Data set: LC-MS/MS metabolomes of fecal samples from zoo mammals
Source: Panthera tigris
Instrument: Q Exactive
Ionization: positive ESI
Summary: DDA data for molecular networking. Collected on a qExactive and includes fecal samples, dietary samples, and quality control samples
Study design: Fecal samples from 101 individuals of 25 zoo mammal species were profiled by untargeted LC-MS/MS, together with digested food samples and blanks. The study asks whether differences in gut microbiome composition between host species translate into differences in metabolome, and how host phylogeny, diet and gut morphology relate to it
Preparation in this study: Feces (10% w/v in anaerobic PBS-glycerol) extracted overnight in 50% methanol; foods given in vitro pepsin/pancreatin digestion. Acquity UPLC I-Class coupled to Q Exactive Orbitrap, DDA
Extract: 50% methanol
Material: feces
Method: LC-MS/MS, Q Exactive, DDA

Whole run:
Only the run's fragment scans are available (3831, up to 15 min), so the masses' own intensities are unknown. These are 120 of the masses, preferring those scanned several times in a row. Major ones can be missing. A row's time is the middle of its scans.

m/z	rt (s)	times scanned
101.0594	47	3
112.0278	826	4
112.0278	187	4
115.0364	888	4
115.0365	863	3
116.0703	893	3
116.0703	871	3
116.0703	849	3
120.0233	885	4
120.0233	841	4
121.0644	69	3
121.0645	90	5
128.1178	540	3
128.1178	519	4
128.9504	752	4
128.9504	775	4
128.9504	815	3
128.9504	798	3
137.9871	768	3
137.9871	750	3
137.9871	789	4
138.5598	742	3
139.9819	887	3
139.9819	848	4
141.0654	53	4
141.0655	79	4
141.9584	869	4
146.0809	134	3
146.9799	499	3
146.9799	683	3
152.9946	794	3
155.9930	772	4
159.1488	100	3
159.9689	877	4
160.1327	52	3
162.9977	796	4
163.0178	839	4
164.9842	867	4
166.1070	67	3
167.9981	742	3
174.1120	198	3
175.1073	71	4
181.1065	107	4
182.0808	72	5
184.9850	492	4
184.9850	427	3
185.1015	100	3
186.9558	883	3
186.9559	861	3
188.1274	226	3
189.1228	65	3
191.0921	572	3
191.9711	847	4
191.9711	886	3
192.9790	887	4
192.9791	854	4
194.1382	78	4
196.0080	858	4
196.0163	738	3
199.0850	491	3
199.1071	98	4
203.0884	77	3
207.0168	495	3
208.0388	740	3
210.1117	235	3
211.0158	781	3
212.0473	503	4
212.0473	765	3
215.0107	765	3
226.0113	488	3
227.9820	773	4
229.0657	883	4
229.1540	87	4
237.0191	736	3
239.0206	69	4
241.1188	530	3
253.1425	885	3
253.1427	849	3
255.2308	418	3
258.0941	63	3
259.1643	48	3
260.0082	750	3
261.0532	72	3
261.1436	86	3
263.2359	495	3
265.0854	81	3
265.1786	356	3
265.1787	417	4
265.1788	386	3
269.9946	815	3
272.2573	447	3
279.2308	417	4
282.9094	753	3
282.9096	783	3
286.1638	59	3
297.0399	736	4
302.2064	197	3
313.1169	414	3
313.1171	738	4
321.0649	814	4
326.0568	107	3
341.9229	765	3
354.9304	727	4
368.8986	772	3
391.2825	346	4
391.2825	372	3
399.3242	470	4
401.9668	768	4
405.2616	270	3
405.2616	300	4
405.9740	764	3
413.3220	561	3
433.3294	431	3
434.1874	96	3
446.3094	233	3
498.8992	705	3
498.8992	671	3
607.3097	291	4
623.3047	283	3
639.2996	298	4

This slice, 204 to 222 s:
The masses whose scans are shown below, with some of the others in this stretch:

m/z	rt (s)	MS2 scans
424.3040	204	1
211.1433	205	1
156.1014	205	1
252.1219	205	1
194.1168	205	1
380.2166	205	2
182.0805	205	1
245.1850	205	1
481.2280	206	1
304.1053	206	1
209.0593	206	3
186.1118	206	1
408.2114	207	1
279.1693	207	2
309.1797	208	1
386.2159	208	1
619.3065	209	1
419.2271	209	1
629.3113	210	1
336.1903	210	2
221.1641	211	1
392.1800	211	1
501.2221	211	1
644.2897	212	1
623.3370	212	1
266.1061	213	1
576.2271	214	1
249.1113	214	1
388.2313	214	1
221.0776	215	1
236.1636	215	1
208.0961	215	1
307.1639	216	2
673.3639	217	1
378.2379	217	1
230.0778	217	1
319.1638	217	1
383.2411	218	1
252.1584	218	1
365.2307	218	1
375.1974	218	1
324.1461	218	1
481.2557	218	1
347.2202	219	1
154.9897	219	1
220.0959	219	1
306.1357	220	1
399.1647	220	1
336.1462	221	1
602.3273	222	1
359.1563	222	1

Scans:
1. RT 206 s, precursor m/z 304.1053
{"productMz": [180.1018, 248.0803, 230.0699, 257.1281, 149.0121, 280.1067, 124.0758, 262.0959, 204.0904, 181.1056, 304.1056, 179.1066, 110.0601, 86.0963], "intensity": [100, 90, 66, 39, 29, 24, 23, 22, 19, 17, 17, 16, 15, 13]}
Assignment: Mass differences fit C2H2O to 262.0959. Small ions: 124.0758 C7H10NO+, 110.0601 C6H8NO+, 86.0963 C5H12N+.

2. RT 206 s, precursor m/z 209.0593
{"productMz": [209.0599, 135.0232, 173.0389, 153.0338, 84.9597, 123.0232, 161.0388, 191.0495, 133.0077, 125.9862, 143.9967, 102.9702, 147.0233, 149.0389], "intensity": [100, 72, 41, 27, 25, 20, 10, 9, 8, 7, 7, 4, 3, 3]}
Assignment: Precursor ion composition C14H9O2+; no structure assigned.

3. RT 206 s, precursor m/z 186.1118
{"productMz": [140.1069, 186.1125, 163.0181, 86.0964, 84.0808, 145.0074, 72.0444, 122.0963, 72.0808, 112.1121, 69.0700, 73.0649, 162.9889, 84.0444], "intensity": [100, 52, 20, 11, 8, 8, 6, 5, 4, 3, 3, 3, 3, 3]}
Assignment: C9H16NO3+; most likely C9H15NO3 as [M+H]+. No structure assigned. Estimated probability 0.88. Class: Carboxylic acids and derivatives.
Peak formulas, by exact mass:
m/z 186.1125 precursor
m/z 140.1069 C8H14NO+ loss of CH2O2
m/z 122.0963 C8H12N+ loss of CH2O2 + H2O
m/z 86.0964 C5H12N+
m/z 84.0808 C5H10N+
m/z 72.0444 C3H6NO+

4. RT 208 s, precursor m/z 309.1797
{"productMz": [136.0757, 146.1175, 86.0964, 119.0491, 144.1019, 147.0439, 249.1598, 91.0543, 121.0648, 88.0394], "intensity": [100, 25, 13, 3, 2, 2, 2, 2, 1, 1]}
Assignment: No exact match. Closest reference: H-Tyr-Leu-OH, CC(C)CC(NC(=O)C(N)Cc1ccc(O)cc1)C(=O)O ([M+H]+ 295.1652), shifted by +14.0157 (+CH2). Likely C16H24N2O4, observed as [M+H]+. Probably one more CH2 (methylated form or homolog); the site is not known.
Peak formulas, by exact mass:
m/z 249.1598 C14H21N2O2+ loss of C2H4O2
m/z 147.0439 C9H7O2+
m/z 146.1175 C7H16NO2+
m/z 144.1019 C7H14NO2+
m/z 136.0757 C8H10NO+
m/z 121.0648 C8H9O+
m/z 119.0491 C8H7O+
m/z 91.0543 C7H7+
m/z 86.0964 C5H12N+

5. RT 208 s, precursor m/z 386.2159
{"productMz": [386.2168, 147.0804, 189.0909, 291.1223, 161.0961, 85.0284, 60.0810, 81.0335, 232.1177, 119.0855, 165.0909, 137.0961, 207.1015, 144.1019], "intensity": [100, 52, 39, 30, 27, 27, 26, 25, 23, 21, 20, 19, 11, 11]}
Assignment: Best ion formula, uncertain: C19H32NO7+. Estimated probability 0.83.
Peak formulas, by exact mass:
m/z 386.2168 precursor
m/z 291.1223 C16H19O5+
m/z 232.1177 C10H18NO5+
m/z 207.1015 C12H15O3+
m/z 189.0909 C12H13O2+
m/z 165.0909 C10H13O2+
m/z 161.0961 C11H13O+
m/z 147.0804 C10H11O+
m/z 144.1019 C7H14NO2+
m/z 137.0961 C9H13O+
m/z 119.0855 C9H11+
m/z 85.0284 C4H5O2+
m/z 81.0335 C5H5O+
m/z 60.0810 C3H10N+

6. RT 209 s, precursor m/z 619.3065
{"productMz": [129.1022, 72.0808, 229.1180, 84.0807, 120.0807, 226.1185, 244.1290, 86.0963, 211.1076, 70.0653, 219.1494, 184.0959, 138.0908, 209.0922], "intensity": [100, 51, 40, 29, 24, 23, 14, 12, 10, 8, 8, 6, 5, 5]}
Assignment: C29H43N6O9+; most likely C29H42N6O9 as [M+H]+. No structure assigned. Estimated probability 0.98.
Peak formulas, by exact mass:
m/z 244.1290 C10H18N3O4+
m/z 229.1180 C10H17N2O4+
m/z 226.1185 C10H16N3O3+
m/z 219.1494 C13H19N2O+
m/z 211.1076 C10H15N2O3+
m/z 209.0922 C10H13N2O3+
m/z 184.0959 C9H14NO3+
m/z 138.0908 C8H12NO+
m/z 129.1022 C6H13N2O+
m/z 120.0807 C8H10N+
m/z 86.0963 C5H12N+
m/z 84.0807 C5H10N+
m/z 72.0808 C4H10N+
m/z 70.0653 C4H8N+

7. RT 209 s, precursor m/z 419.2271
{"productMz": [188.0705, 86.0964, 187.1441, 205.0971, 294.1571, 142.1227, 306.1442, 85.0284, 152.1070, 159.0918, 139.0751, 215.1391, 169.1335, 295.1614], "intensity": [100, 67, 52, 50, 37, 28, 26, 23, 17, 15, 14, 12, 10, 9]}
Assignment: [M+H]+ of C21H30N4O5; a weak lead is CCC(C)C(N)C(=O)NC(C(=O)NC(Cc1c[nH]c2ccccc12)C(=O)O)C(C)O or something close to it. Estimated probability 0.52. Class: Polypeptides.
Possible structures for C21H30N4O5 [M+H]+ (probability):
CCC(C)C(N)C(=O)NC(C(=O)NC(Cc1c[nH]c2ccccc12)C(=O)O)C(C)O (34%)
CCC(C)C(NC(=O)C(N)C(C)O)C(=O)NC(Cc1c[nH]c2ccccc12)C(=O)O (3%)
something else (63%)
Peak formulas, by exact mass:
m/z 306.1442 C15H20N3O4+
m/z 294.1571 C15H22N2O4+•
m/z 215.1391 C10H19N2O3+
m/z 205.0971 C11H13N2O2+
m/z 188.0705 C11H10NO2+
m/z 187.1441 C9H19N2O2+
m/z 169.1335 C9H17N2O+
m/z 159.0918 C10H11N2+
m/z 152.1070 C9H14NO+
m/z 142.1227 C8H16NO+
m/z 139.0751 C8H11O2+
m/z 86.0964 C5H12N+
m/z 85.0284 C4H5O2+

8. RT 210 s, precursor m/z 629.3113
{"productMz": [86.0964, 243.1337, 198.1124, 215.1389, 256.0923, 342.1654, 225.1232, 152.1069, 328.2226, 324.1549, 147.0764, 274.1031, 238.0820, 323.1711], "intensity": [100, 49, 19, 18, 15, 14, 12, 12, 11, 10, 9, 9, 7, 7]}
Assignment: C27H45N6O11+; most likely C27H44N6O11 as [M+H]+. No structure assigned. Estimated probability 0.93.
Peak formulas, by exact mass:
m/z 342.1654 C15H24N3O6+
m/z 328.2226 C16H30N3O4+
m/z 324.1549 C15H22N3O5+
m/z 274.1031 C10H16N3O6+
m/z 256.0923 C10H14N3O5+
m/z 243.1337 C11H19N2O4+
m/z 238.0820 C10H12N3O4+
m/z 225.1232 C11H17N2O3+
m/z 215.1389 C10H19N2O3+
m/z 198.1124 C10H16NO3+
m/z 152.1069 C9H14NO+
m/z 147.0764 C5H11N2O3+
m/z 86.0964 C5H12N+

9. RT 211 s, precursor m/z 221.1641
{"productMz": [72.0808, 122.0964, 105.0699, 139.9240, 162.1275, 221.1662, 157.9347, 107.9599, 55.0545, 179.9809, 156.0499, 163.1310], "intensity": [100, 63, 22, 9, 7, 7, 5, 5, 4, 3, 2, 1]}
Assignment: Tentatively 2-amino-3-methyl-N-(2-phenylethyl)butanamide, CC(C)C(N)C(=O)NCCc1ccccc1 (C13H20N2O, [M+H]+). Estimated probability 0.70.
Possible structures for C13H20N2O [M+H]+ (probability):
2-amino-3-methyl-N-(2-phenylethyl)butanamide, CC(C)C(N)C(=O)NCCc1ccccc1 (70%)
something else (30%)
Peak formulas, by exact mass:
m/z 221.1662 precursor
m/z 162.1275 C11H16N+ loss of C2H5NO
m/z 122.0964 C8H12N+ loss of C5H9NO
m/z 105.0699 C8H9+
m/z 72.0808 C4H10N+
m/z 55.0545 C4H7+

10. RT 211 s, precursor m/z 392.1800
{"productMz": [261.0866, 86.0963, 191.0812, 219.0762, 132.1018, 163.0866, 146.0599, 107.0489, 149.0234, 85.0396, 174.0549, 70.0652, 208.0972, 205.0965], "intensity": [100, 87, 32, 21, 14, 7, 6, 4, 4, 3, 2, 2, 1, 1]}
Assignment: C19H26N3O6+; most likely C19H25N3O6 as [M+H]+. No structure assigned. Estimated probability 0.97. Class: Carboxylic acids and derivatives.
Peak formulas, by exact mass:
m/z 261.0866 C13H13N2O4+
m/z 219.0762 C11H11N2O3+
m/z 191.0812 C10H11N2O2+
m/z 163.0866 C9H11N2O+
m/z 146.0599 C9H8NO+
m/z 132.1018 C6H14NO2+
m/z 86.0963 C5H12N+

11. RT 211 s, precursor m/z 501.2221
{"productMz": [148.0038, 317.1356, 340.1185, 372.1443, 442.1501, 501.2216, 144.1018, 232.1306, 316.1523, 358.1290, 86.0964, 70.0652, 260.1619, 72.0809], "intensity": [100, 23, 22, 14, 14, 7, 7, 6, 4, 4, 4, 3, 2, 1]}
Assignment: Mass differences fit C3H9N to 442.1501. Ranked ion formulas (unconfirmed): C21H38N2NaO8S+, score 0.52. If right, neutral C21H38N2O8S, [M+Na]+. If C21H38N2NaO8S+: assigned ions: 442.1501 C18H29NNaO8S+, 372.1443 C15H27NNaO6S+, 358.1290 C14H25NNaO6S+, 340.1185 C14H23NNaO5S+, 232.1306 C12H19NNaO2+, 144.1018 C7H14NO2+, 86.0964 C5H12N+.

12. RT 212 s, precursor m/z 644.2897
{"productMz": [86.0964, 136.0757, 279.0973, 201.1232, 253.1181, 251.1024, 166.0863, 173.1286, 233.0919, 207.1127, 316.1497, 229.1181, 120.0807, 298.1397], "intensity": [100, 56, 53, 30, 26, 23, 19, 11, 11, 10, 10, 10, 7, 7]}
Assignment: Ion formula C31H42N5O10+; adduct and structure open. Estimated probability 1.00.
Peak formulas, by exact mass:
m/z 316.1497 C13H22N3O6+
m/z 298.1397 C13H20N3O5+
m/z 279.0973 C13H15N2O5+
m/z 253.1181 C12H17N2O4+
m/z 251.1024 C12H15N2O4+
m/z 233.0919 C12H13N2O3+
m/z 229.1181 C10H17N2O4+
m/z 207.1127 C11H15N2O2+
m/z 201.1232 C9H17N2O3+
m/z 173.1286 C8H17N2O2+
m/z 166.0863 C9H12NO2+
m/z 136.0757 C8H10NO+
m/z 120.0807 C8H10N+
m/z 86.0964 C5H12N+

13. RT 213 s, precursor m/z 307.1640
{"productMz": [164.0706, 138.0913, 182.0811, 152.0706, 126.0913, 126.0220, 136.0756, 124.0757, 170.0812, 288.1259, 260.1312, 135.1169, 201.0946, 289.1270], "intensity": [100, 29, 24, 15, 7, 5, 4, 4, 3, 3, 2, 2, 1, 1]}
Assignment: Ion formula C16H23N2O4+; adduct and structure open. Estimated probability 0.99.
Peak formulas, by exact mass:
m/z 182.0811 C9H12NO3+
m/z 164.0706 C9H10NO2+
m/z 152.0706 C8H10NO2+
m/z 138.0913 C8H12NO+
m/z 136.0756 C8H10NO+
m/z 126.0913 C7H12NO+

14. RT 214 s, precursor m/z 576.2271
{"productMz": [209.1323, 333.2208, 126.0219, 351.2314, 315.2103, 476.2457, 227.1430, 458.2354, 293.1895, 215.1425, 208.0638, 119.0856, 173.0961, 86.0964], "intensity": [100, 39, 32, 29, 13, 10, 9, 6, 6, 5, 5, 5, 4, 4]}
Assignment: Best ion formula, uncertain: C26H42NO9S2+. Estimated probability 0.69.
Peak formulas, by exact mass:
m/z 476.2457 C26H38NO5S+
m/z 351.2314 C24H31O2+
m/z 333.2208 C24H29O+
m/z 315.2103 C24H27+
m/z 293.1895 C21H25O+
m/z 227.1430 C16H19O+
m/z 215.1425 C15H19O+
m/z 209.1323 C16H17+
m/z 208.0638 C7H14NO4S+
m/z 173.0961 C12H13O+
m/z 126.0219 C2H8NO3S+
m/z 119.0856 C9H11+
m/z 86.0964 C5H12N+

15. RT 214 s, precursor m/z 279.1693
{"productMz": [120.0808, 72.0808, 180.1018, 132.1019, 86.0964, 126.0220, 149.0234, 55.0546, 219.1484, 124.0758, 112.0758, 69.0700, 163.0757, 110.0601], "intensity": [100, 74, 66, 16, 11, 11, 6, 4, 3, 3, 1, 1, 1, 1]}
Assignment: [M+H]+ of C15H22N2O3; a weak lead is COC(=O)C(Cc1ccccc1)NC(=O)C(N)C(C)C or something close to it. Estimated probability 0.59. Class: Carboxylic acids and derivatives.
Peak formulas, by exact mass:
m/z 180.1018 C10H14NO2+ loss of C5H9NO
m/z 149.0234 C8H5O3+
m/z 132.1019 C6H14NO2+
m/z 120.0808 C8H10N+
m/z 86.0964 C5H12N+
m/z 72.0808 C4H10N+
m/z 55.0546 C4H7+

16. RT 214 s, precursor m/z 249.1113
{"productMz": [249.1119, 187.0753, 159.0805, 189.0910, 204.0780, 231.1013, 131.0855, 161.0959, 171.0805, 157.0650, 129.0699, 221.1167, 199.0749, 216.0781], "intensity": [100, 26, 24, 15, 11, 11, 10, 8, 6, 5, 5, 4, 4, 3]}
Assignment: Ion formula C14H17O4+; adduct and structure open. Estimated probability 1.00.
Peak formulas, by exact mass:
m/z 249.1119 precursor
m/z 231.1013 C14H15O3+ loss of H2O
m/z 221.1167 C13H17O3+ loss of CO
m/z 216.0781 C13H12O3+•
m/z 204.0780 C12H12O3+•
m/z 199.0749 C13H11O2+
m/z 189.0910 C12H13O2+ loss of C2H4O2
m/z 187.0753 C12H11O2+ loss of C2H6O2
m/z 171.0805 C12H11O+ loss of C2H6O3
m/z 161.0959 C11H13O+ loss of C3H4O3
m/z 159.0805 C11H11O+ loss of C3H6O3
m/z 157.0650 C11H9O+ loss of C3H8O3
m/z 131.0855 C10H11+
m/z 129.0699 C10H9+

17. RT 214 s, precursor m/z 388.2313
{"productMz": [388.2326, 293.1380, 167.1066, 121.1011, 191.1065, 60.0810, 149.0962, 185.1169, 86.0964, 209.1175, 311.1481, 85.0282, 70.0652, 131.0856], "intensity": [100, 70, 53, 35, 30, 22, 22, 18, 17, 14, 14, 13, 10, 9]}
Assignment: A weak lead: CAR 12:2;O3, C19H33NO7, [M+H]+. Estimated probability 0.53.
Peak formulas, by exact mass:
m/z 388.2326 precursor
m/z 311.1481 C16H23O6+
m/z 293.1380 C16H21O5+
m/z 209.1175 C12H17O3+
m/z 191.1065 C12H15O2+
m/z 185.1169 C10H17O3+
m/z 167.1066 C10H15O2+
m/z 149.0962 C10H13O+
m/z 131.0856 C10H11+
m/z 121.1011 C9H13+
m/z 86.0964 C5H12N+
m/z 85.0282 C4H5O2+
m/z 70.0652 C4H8N+
m/z 60.0810 C3H10N+

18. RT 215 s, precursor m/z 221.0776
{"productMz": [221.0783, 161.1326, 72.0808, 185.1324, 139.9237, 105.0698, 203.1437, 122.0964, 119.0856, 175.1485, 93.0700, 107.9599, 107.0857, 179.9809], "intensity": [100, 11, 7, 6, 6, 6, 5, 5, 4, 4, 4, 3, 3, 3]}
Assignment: C10H14NaO4+; most likely C10H14O4 as [M+Na]+. No structure assigned.

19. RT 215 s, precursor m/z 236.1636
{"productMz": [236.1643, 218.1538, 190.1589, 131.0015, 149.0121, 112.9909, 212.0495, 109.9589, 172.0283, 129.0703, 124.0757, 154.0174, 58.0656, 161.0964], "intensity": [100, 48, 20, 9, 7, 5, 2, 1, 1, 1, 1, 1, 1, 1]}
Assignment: Ion formula C14H22NO2+; adduct and structure open. Estimated probability 0.99.
Peak formulas, by exact mass:
m/z 236.1643 precursor
m/z 218.1538 C14H20NO+ loss of H2O
m/z 190.1589 C13H20N+ loss of CH2O2

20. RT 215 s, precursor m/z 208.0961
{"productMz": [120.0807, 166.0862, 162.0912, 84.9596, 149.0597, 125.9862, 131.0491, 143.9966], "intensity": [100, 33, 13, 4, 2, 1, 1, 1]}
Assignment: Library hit: N-acetylphenylalanine; C11H13NO3; [M+H]+; CC(=O)NC(Cc1ccccc1)C(=O)O. Class: Carboxylic acids and derivatives.
Peak formulas, by exact mass:
m/z 166.0862 C9H12NO2+ loss of C2H2O
m/z 162.0912 C10H12NO+ loss of CH2O2
m/z 149.0597 C9H9O2+ (*C(Cc1ccccc1)C(=O)O)
m/z 131.0491 C9H7O+ loss of C2H7NO2
m/z 120.0807 C8H10N+ phenylalanine immonium

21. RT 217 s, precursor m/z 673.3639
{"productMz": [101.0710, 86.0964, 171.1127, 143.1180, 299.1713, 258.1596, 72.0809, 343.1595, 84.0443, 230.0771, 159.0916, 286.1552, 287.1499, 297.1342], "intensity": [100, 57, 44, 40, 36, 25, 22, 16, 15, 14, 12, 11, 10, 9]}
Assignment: Best ion formula, uncertain: C32H49N8O8+. Estimated probability 0.54.
Peak formulas, by exact mass:
m/z 343.1595 C12H21N7O5+•
m/z 299.1713 C13H23N4O4+
m/z 287.1499 C15H19N4O2+
m/z 286.1552 C16H20N3O2+
m/z 258.1596 C15H20N3O+
m/z 230.0771 C8H12N3O5+
m/z 171.1127 C8H15N2O2+
m/z 159.0916 C10H11N2+
m/z 143.1180 C7H15N2O+
m/z 101.0710 C4H9N2O+
m/z 86.0964 C5H12N+
m/z 84.0443 C4H6NO+
m/z 72.0809 C4H10N+

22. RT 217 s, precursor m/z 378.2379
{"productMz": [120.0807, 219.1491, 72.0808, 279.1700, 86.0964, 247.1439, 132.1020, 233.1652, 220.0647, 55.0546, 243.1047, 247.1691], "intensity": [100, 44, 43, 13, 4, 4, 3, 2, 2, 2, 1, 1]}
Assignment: [M+H]+ of C20H31N3O4; a weak lead is Phe-Leu-Val, CC(C)CC(NC(=O)C(N)Cc1ccccc1)C(=O)NC(C(=O)O)C(C)C or something close to it. Estimated probability 0.53. Class: Polypeptides.
Peak formulas, by exact mass:
m/z 279.1700 C15H23N2O3+ loss of C5H9NO
m/z 219.1491 C13H19N2O+
m/z 120.0807 C8H10N+
m/z 72.0808 C4H10N+

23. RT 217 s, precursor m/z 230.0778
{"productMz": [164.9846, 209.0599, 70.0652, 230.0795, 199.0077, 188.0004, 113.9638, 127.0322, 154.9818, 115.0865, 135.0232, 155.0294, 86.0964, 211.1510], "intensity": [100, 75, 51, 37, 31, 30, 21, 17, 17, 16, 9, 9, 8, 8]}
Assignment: Elutes with scan 20, and the two masses fit one molecule, C11H13NO3, as [M+H]+ there and [M+Na]+ here. So this ion is probably C11H13NNaO3+.

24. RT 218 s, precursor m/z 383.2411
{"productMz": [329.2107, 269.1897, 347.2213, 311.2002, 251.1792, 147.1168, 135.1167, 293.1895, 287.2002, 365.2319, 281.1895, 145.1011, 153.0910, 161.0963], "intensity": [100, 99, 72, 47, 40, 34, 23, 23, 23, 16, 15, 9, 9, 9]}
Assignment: Ion formula C21H35O6+; adduct and structure open. Estimated probability 1.00. Class: Steroids and steroid derivatives.
Peak formulas, by exact mass:
m/z 365.2319 C21H33O5+ loss of H2O
m/z 347.2213 C21H31O4+ loss of 2 H2O
m/z 329.2107 C21H29O3+ loss of 3 H2O
m/z 311.2002 C21H27O2+
m/z 293.1895 C21H25O+
m/z 287.2002 C19H27O2+
m/z 281.1895 C20H25O+
m/z 269.1897 C19H25O+
m/z 251.1792 C19H23+
m/z 161.0963 C11H13O+
m/z 153.0910 C9H13O2+
m/z 147.1168 C11H15+
m/z 145.1011 C11H13+
m/z 135.1167 C10H15+

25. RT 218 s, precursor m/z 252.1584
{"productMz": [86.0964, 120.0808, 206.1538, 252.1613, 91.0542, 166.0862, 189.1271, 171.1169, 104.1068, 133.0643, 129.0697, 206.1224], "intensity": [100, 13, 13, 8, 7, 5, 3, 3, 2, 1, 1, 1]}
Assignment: Ion formula C14H22NO3+; adduct and structure open. Estimated probability 0.98. Class: Carboxylic acids and derivatives.
Peak formulas, by exact mass:
m/z 252.1613 precursor
m/z 206.1538 C13H20NO+ loss of CH2O2
m/z 166.0862 C9H12NO2+ loss of C5H10O
m/z 120.0808 C8H10N+
m/z 91.0542 C7H7+
m/z 86.0964 C5H12N+

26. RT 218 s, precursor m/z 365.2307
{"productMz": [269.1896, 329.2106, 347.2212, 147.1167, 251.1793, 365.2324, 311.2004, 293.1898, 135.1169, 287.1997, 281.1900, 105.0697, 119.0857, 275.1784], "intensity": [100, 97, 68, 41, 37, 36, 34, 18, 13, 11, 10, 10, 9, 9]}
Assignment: Ion formula C21H33O5+; adduct and structure open. Estimated probability 1.00.
Peak formulas, by exact mass:
m/z 365.2324 precursor
m/z 347.2212 C21H31O4+ loss of H2O
m/z 329.2106 C21H29O3+ loss of 2 H2O
m/z 311.2004 C21H27O2+ loss of 3 H2O
m/z 293.1898 C21H25O+
m/z 287.1997 C19H27O2+ loss of C2H6O3
m/z 281.1900 C20H25O+
m/z 275.1784 C21H23+
m/z 269.1896 C19H25O+
m/z 251.1793 C19H23+
m/z 147.1167 C11H15+
m/z 135.1169 C10H15+
m/z 119.0857 C9H11+
m/z 105.0697 C8H9+

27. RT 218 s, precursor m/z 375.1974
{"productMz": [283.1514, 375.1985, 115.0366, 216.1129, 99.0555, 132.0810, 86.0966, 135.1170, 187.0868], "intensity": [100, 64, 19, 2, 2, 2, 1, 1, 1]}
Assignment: Ranked ion formulas (unconfirmed): C16H32NaO8+, score 0.28.

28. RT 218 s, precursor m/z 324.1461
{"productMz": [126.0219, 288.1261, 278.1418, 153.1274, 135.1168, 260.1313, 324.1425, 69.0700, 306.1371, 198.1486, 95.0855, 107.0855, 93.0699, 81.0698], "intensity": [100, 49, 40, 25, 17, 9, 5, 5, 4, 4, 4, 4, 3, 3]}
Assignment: C13H26NO6S+; most likely C13H25NO6S as [M+H]+. No structure assigned. Estimated probability 0.98. Class: Fatty Acyls.
Possible structures for C13H25NO6S [M+H]+ (probability):
O=C(O)CCCCCCCCCC(=O)NCCS(=O)(=O)O (in silico) (18%)
something else (82%)
Peak formulas, by exact mass:
m/z 306.1371 C13H24NO5S+ loss of H2O
m/z 288.1261 C13H22NO4S+ loss of 2 H2O
m/z 278.1418 C12H24NO4S+ loss of CH2O2
m/z 260.1313 C12H22NO3S+ loss of CH2O2 + H2O
m/z 153.1274 C10H17O+
m/z 135.1168 C10H15+
m/z 126.0219 C2H8NO3S+
m/z 69.0700 C5H9+

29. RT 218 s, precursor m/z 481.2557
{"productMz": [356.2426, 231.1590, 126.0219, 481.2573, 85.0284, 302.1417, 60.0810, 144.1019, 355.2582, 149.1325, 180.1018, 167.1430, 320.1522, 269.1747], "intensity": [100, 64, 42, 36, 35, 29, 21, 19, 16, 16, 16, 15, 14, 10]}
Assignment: C21H41N2O8S+; most likely C21H40N2O8S as [M+H]+. No structure assigned. Estimated probability 0.88. Class: Fatty Acyls. This scan alone may not settle the call.
Possible structures for C21H40N2O8S [M+H]+ (probability):
C[N+](C)(C)CC(CC(=O)[O-])OC(=O)CCCCCCCCCCC(=O)NCCS(=O)(=O)O (in silico) (18%)
something else (82%)
Peak formulas, by exact mass:
m/z 481.2573 precursor
m/z 356.2426 C19H34NO5+
m/z 355.2582 C19H35N2O4+
m/z 320.1522 C14H26NO5S+
m/z 302.1417 C14H24NO4S+
m/z 269.1747 C15H25O4+
m/z 231.1590 C12H23O4+
m/z 180.1018 C10H14NO2+
m/z 167.1430 C11H19O+
m/z 149.1325 C11H17+
m/z 144.1019 C7H14NO2+
m/z 126.0219 C2H8NO3S+
m/z 85.0284 C4H5O2+
m/z 60.0810 C3H10N+

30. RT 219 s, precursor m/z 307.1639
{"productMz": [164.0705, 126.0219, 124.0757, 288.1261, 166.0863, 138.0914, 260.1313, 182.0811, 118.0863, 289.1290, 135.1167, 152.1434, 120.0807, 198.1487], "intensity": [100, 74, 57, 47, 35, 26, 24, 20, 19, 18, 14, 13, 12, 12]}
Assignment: Best ion formula, uncertain: C16H23N2O4+. This scan alone may not settle the call. Estimated probability 0.70.
Peak formulas, by exact mass:
m/z 198.1487 C11H20NO2+
m/z 182.0811 C9H12NO3+
m/z 166.0863 C9H12NO2+
m/z 164.0705 C9H10NO2+
m/z 152.1434 C10H18N+
m/z 138.0914 C8H12NO+
m/z 135.1167 C10H15+
m/z 124.0757 C7H10NO+
m/z 120.0807 C8H10N+
m/z 118.0863 C5H12NO2+

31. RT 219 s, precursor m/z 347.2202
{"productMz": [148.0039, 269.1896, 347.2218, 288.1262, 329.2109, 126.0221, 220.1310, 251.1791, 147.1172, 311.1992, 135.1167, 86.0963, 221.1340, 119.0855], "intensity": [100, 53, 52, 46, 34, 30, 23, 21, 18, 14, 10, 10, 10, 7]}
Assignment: Mass differences fit H2O to 329.2109, 2 H2O to 311.1992. Small ions: 147.1172 C11H15+, 135.1167 C10H15+, 119.0855 C9H11+, 86.0963 C5H12N+.

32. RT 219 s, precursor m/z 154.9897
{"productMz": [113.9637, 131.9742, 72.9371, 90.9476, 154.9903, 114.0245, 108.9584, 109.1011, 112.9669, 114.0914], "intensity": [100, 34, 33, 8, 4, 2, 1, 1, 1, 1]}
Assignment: Reads as inorganic or metal-containing ion. Estimated probability 0.80.

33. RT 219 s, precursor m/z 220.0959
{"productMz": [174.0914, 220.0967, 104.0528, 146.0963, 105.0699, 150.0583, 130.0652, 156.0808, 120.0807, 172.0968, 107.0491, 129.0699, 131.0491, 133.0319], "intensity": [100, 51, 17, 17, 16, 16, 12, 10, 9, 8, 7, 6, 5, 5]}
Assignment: Ion formula C12H14NO3+; adduct and structure open. Estimated probability 0.98.
Peak formulas, by exact mass:
m/z 220.0967 precursor
m/z 174.0914 C11H12NO+ loss of CH2O2
m/z 156.0808 C11H10N+ loss of CH2O2 + H2O
m/z 146.0963 C10H12N+ loss of C2H2O3
m/z 131.0491 C9H7O+ loss of C3H7NO2
m/z 130.0652 C9H8N+ loss of C3H6O3
m/z 129.0699 C10H9+ loss of C2H5NO3
m/z 120.0807 C8H10N+
m/z 107.0491 C7H7O+
m/z 105.0699 C8H9+

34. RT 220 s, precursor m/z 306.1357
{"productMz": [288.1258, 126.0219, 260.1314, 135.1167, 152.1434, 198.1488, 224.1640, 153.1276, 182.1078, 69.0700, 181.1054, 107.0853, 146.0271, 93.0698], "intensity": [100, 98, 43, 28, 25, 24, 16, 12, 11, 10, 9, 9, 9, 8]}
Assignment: Comes out with scan 28, and the two masses fit one molecule, C13H25NO6S, as [M+H]+ there and [M+H-H2O]+ here. The ion is then C13H24NO5S+.
Peak formulas, by exact mass:
m/z 288.1258 C13H22NO4S+ loss of H2O
m/z 260.1314 C12H22NO3S+ loss of CH2O2
m/z 224.1640 C13H22NO2+ loss of H2O3S
m/z 198.1488 C11H20NO2+
m/z 181.1054 C11H17S+
m/z 153.1276 C10H17O+
m/z 152.1434 C10H18N+
m/z 146.0271 C5H8NO2S+
m/z 135.1167 C10H15+
m/z 126.0219 C2H8NO3S+
m/z 107.0853 C8H11+
m/z 93.0698 C7H9+
m/z 69.0700 C5H9+

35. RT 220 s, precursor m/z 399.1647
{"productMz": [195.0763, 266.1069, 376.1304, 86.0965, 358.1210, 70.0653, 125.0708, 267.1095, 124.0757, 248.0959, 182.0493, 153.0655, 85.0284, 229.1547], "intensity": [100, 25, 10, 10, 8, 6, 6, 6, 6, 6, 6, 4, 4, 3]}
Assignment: Best ion formula, uncertain: C20H23N4O5+. Estimated probability 0.61.
Peak formulas, by exact mass:
m/z 195.0763 C9H11N2O3+
m/z 153.0655 C7H9N2O2+
m/z 125.0708 C6H9N2O+
m/z 124.0757 C7H10NO+
m/z 86.0965 C5H12N+
m/z 70.0653 C4H8N+

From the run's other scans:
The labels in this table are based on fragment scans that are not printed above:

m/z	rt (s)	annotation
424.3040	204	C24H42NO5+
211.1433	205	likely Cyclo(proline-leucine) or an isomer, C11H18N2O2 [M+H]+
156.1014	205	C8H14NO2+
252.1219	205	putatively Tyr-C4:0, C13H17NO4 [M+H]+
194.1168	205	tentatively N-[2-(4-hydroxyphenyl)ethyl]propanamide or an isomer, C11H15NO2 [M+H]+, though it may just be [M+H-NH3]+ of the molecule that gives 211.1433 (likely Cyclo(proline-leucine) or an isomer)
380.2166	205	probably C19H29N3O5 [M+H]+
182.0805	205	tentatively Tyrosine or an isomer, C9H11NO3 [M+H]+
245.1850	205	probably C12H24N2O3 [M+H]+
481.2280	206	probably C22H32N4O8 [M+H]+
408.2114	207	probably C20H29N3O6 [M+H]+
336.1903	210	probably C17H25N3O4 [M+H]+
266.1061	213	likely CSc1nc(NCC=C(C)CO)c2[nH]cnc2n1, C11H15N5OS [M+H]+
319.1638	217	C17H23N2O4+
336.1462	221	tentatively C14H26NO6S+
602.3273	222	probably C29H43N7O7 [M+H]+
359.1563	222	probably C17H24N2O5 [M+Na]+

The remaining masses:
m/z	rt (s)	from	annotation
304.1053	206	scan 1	unknown
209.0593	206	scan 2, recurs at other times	C14H9O2+ (perhaps background, or a peak's tail)
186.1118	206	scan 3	probably C9H15NO3 [M+H]+
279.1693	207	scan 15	tentatively COC(=O)C(Cc1ccccc1)NC(=O)C(N)C(C)C or an isomer, C15H22N2O3 [M+H]+
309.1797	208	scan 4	probably C16H24N2O4 [M+H]+
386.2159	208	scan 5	tentatively C19H32NO7+
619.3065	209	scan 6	probably C29H42N6O9 [M+H]+
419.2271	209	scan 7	tentatively CCC(C)C(N)C(=O)NC(C(=O)NC(Cc1c[nH]c2ccccc12)C(=O)O)C(C)O or an isomer, C21H30N4O5 [M+H]+
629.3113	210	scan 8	probably C27H44N6O11 [M+H]+
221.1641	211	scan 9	tentatively 2-amino-3-methyl-N-(2-phenylethyl)butanamide, C13H20N2O [M+H]+
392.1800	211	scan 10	probably C19H25N3O6 [M+H]+
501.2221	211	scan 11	unknown
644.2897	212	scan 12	C31H42N5O10+
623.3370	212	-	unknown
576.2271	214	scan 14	tentatively C26H42NO9S2+
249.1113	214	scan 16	C14H17O4+
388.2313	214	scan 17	tentatively CAR 12:2;O3, C19H33NO7 [M+H]+
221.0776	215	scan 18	probably C10H14O4 [M+Na]+
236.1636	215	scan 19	C14H22NO2+
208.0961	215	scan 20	putatively N-acetylphenylalanine, C11H13NO3 [M+H]+
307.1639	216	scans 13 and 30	C16H23N2O4+
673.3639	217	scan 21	tentatively C32H49N8O8+
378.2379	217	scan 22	tentatively Phe-Leu-Val or an isomer, C20H31N3O4 [M+H]+
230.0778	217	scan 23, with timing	probably [M+Na]+ of the molecule that gives 208.0961 (putatively N-acetylphenylalanine)
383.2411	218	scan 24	C21H35O6+
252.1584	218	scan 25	C14H22NO3+
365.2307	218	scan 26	C21H33O5+
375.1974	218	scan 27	unknown
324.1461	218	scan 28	probably C13H25NO6S [M+H]+
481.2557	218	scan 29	probably C21H40N2O8S [M+H]+
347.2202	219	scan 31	unknown
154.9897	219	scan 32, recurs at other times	probably an inorganic or metal-containing ion (perhaps background, or a peak's tail)
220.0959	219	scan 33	C12H14NO3+
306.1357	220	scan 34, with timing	probably [M+H-H2O]+ of the molecule that gives 324.1461 (C13H25NO6S)
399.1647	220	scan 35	tentatively C20H23N4O5+

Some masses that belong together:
- At 215 s, 2 masses probably come from one molecule, putatively N-acetylphenylalanine (C11H13NO3): 208.0961 [M+H]+ and 230.0778 [M+Na]+.
- At 218 s, 2 masses probably come from one molecule, C13H25NO6S: 324.1461 [M+H]+ and 306.1357 [M+H-H2O]+.